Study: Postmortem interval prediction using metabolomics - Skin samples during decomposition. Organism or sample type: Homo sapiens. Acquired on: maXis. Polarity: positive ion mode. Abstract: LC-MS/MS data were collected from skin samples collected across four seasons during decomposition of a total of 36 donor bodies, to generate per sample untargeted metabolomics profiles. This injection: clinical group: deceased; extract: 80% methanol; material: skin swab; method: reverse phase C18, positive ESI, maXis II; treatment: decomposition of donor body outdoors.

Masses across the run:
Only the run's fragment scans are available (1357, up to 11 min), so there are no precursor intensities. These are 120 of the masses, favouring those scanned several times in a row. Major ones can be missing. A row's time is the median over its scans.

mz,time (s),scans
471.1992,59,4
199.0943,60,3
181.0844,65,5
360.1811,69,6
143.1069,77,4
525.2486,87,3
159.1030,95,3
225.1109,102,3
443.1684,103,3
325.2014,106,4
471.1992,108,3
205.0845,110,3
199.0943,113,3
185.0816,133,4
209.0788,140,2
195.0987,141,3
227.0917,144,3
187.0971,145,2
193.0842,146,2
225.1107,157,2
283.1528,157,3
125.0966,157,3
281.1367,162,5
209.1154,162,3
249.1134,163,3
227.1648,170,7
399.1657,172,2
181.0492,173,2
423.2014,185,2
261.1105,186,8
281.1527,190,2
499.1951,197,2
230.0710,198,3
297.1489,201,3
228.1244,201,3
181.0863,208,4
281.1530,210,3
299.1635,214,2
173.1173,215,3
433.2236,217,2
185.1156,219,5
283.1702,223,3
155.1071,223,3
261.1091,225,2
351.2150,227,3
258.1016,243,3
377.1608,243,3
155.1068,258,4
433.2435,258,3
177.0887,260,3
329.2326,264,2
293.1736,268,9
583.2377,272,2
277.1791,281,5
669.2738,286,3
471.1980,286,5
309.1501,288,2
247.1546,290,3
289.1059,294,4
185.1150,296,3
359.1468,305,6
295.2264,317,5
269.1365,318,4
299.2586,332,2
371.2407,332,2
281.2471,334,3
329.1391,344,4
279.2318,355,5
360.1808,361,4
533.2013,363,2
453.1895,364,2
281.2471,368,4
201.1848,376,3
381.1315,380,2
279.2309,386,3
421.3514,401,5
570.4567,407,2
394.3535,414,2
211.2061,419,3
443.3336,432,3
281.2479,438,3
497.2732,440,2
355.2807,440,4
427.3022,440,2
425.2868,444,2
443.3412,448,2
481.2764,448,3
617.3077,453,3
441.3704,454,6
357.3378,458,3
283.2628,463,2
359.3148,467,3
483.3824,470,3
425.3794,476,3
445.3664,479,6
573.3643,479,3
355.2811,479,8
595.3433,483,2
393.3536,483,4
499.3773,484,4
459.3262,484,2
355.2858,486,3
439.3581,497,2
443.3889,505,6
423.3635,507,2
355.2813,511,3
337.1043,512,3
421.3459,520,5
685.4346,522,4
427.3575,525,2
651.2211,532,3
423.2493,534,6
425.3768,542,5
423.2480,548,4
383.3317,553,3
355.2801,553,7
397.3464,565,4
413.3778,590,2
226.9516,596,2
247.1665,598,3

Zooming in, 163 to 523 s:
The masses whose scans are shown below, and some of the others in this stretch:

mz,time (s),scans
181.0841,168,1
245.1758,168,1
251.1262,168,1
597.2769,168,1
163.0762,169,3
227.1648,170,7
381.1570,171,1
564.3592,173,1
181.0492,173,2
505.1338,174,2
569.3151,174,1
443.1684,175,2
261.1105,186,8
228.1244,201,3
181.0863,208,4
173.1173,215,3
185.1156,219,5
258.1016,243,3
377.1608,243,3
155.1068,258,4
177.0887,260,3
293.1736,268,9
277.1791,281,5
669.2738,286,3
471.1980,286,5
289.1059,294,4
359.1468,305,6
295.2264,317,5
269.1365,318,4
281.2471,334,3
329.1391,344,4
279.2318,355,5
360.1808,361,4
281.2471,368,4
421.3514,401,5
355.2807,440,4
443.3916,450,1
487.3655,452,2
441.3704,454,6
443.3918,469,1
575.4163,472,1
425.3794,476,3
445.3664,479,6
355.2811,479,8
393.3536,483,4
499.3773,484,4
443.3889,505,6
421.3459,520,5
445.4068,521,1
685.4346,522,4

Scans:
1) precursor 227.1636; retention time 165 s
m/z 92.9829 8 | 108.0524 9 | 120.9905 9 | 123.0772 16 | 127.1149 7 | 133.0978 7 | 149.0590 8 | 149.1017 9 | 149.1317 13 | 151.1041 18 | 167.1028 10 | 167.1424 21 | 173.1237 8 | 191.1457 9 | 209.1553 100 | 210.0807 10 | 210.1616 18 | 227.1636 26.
C13H23O3+; most likely C13H22O3 as [M+H]+. No structure assigned.
Fragment ions: m/z 149.1317 C11H17+ (loss of C2H6O3); m/z 167.1424 C11H19O+ (loss of C2H4O2); m/z 209.1553 C13H21O2+ (loss of H2O); m/z 227.1636 C13H23O3+ precursor

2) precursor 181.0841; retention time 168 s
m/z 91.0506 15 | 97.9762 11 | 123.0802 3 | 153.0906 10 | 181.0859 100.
Best ion formula, uncertain: C10H13O3+. A better scan would help confirm this.

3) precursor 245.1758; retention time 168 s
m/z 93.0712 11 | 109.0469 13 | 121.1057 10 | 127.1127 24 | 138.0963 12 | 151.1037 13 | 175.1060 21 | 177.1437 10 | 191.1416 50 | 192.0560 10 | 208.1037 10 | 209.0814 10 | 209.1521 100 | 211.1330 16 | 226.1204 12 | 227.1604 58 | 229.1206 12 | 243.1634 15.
Best ion formula, uncertain: C13H25O4+. A better scan would help confirm this.
Fragment ions: m/z 93.0712 C7H9+; m/z 127.1127 C8H15O+ (loss of C5H10O3); m/z 191.1416 C13H19O+ (loss of 3 H2O); m/z 209.1521 C13H21O2+ (loss of 2 H2O); m/z 211.1330 C12H19O3+

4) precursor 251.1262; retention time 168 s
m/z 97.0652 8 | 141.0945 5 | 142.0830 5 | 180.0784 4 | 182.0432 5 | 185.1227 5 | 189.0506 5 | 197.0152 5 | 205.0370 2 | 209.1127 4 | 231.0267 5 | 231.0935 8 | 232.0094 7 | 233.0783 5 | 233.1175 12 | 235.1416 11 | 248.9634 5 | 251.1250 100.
Best ion formula, uncertain: C12H20NaO4+. This ion alone may not settle the call.

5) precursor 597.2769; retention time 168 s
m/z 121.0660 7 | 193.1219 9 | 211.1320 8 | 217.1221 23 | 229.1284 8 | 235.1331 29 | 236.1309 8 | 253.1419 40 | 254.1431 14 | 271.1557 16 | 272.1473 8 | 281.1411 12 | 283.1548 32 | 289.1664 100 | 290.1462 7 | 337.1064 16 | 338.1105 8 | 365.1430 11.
C26H45O15+; most likely C26H44O15 as [M+H]+. No structure assigned.
Fragment ions: m/z 121.0660 C8H9O+; m/z 193.1219 C12H17O2+; m/z 211.1320 C12H19O3+; m/z 217.1221 C14H17O2+; m/z 235.1331 C14H19O3+; m/z 253.1419 C14H21O4+; m/z 271.1557 C14H23O5+; m/z 281.1411 C15H21O5+; m/z 283.1548 C15H23O5+; m/z 289.1664 C14H25O6+; m/z 365.1430 C15H25O10+

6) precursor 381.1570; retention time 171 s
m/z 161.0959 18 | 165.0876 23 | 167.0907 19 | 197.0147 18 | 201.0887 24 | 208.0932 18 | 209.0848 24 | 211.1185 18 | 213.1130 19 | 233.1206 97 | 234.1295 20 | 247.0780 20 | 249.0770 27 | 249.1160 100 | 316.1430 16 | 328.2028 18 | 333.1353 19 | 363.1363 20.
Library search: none. No confident formula. Precursor loses C5H8O4 to 249.1160.

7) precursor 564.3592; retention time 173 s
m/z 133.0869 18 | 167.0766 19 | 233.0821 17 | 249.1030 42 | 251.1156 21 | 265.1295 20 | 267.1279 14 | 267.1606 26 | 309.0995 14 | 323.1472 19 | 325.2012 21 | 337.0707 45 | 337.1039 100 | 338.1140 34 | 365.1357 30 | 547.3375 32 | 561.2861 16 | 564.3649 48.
Best ion formula, uncertain: C24H54NO13+. A better scan would help confirm this. Some main peaks are unassigned, so the spectrum may be mixed.

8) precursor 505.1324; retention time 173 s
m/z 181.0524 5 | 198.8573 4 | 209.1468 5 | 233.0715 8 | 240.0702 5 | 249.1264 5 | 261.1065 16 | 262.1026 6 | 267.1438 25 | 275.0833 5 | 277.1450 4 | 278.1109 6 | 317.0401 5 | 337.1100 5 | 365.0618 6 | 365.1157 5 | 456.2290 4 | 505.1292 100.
Best ion formula, uncertain: C22H26NaO12+. This ion alone may not settle the call.

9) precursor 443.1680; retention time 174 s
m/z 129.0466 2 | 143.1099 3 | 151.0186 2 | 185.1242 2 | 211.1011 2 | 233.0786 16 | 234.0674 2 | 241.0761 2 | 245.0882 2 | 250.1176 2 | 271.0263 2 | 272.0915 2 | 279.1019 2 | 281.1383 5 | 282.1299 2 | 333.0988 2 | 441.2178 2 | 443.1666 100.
The ion is C22H28NaO8+. A better scan would help confirm this.
Fragment ions: m/z 279.1019 C16H16NaO3+ (loss of C6H12O5); m/z 333.0988 C17H17O7+ (loss of C5H11NaO); m/z 443.1666 C22H28NaO8+ precursor

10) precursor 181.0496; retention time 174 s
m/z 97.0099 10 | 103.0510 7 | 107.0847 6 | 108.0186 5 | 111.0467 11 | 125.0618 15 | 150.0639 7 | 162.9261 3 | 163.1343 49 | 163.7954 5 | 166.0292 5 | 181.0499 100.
Best ion formula, uncertain: C9H9O4+. A better scan would help confirm this.

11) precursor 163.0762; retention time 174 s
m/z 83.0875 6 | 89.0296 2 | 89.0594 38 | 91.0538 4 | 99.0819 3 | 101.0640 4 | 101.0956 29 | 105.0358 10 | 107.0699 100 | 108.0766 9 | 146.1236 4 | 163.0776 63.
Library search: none. No confident formula.

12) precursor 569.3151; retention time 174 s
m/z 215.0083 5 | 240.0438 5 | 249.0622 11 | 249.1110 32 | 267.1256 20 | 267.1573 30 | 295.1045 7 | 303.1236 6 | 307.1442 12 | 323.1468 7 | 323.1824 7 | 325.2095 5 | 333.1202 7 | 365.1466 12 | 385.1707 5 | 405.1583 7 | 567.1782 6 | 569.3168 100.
Tentatively dodecaethylene glycol, OCCOCCOCCOCCOCCOCCOCCOCCOCCOCCOCCOCCO (C24H50O13, [M+Na]+). This ion alone may not settle the call.
Fragment ions: m/z 249.0622 C9H13O8+; m/z 267.1256 C14H19O5+; m/z 295.1045 C11H19O9+; m/z 385.1707 C15H29O11+; m/z 405.1583 C14H29O13+ (loss of C10H21Na); m/z 569.3168 C24H50NaO13+ precursor

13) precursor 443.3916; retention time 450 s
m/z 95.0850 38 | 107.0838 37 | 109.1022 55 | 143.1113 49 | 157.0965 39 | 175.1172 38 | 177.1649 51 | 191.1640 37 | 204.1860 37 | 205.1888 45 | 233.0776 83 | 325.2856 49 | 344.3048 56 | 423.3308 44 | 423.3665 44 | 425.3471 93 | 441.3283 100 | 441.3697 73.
Best ion formula, uncertain: C30H51O2+. A better scan would help confirm this.

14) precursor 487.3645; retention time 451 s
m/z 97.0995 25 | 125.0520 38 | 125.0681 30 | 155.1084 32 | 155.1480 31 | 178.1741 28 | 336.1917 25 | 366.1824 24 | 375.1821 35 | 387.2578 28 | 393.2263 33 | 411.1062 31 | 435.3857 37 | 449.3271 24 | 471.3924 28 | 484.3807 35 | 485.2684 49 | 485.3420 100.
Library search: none. No confident formula. Low-mass fragments fit 155.1084 C9H15O2+, 97.0995 C7H13+.

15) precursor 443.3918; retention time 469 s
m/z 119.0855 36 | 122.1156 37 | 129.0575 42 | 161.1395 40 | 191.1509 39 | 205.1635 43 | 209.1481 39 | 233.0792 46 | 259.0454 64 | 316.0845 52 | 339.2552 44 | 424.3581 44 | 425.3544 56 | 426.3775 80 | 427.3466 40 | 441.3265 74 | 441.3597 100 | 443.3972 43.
Best ion formula, uncertain: C30H51O2+. A better scan would help confirm this. Some main peaks are unassigned, so the spectrum may be mixed.

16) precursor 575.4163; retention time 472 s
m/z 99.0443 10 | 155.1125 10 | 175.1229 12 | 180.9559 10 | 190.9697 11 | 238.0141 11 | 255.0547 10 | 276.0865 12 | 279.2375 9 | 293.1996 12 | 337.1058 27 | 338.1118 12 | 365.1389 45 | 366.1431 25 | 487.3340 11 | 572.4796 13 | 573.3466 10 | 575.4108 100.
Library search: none. No confident formula.

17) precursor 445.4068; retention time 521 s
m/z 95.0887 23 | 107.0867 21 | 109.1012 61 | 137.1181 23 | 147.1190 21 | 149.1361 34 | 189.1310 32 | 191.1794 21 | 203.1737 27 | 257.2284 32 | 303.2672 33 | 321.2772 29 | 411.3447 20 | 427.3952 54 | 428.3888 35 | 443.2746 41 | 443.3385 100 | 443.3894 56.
The ion is C30H53O2+. A better scan would help confirm this. Some main peaks are unassigned, so the spectrum may be mixed.

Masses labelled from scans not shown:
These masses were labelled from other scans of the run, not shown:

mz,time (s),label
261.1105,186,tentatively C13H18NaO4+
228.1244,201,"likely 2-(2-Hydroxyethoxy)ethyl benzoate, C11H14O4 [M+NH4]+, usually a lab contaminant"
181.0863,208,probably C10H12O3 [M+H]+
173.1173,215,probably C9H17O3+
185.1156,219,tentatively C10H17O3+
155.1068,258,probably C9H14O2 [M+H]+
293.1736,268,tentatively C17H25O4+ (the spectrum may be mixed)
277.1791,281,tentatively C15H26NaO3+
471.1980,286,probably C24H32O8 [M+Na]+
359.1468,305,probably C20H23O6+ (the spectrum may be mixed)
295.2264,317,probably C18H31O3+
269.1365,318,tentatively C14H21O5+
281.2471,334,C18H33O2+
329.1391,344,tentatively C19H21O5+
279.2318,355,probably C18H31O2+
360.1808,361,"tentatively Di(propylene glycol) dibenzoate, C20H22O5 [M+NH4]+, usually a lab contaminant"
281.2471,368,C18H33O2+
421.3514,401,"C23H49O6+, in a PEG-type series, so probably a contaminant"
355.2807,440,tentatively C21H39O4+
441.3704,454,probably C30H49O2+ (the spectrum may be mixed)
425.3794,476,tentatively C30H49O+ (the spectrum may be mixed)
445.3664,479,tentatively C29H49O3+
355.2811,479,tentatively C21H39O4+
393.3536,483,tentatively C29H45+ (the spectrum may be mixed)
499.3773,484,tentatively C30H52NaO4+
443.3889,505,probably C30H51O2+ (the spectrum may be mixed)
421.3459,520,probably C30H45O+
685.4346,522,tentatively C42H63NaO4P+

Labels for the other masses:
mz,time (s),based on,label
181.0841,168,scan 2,tentatively C10H13O3+
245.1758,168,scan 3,tentatively C13H25O4+
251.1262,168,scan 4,tentatively C12H20NaO4+
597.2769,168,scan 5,probably C26H44O15 [M+H]+
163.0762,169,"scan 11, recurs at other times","unlabelled (perhaps background, or a peak's tail)"
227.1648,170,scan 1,probably C13H22O3 [M+H]+
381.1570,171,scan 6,unlabelled
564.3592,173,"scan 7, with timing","probably [M+NH4]+ of the molecule that gives 569.3151 (tentatively dodecaethylene glycol), usually a lab contaminant"
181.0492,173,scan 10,tentatively C9H9O4+
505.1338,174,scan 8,tentatively C22H26NaO12+
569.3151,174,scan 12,"tentatively dodecaethylene glycol, C24H50O13 [M+Na]+, usually a lab contaminant"
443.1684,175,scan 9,probably C22H28NaO8+
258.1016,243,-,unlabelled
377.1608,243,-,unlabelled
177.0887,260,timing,probably [M+Na]+ of the molecule that gives 155.1068 (C9H14O2)
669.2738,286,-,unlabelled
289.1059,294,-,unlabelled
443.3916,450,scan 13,tentatively C30H51O2+
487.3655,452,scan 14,unlabelled
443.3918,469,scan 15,tentatively C30H51O2+ (the spectrum may be mixed)
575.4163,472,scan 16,unlabelled
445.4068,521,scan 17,probably C30H53O2+ (the spectrum may be mixed)

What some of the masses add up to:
- At 174 s, 2 masses probably come from one molecule, tentatively dodecaethylene glycol (C24H50O13), usually a lab contaminant: 569.3151 [M+Na]+ and 564.3592 [M+NH4]+.
- At 258 s, 2 masses probably come from one molecule, C9H14O2: 155.1068 [M+H]+ and 177.0887 [M+Na]+.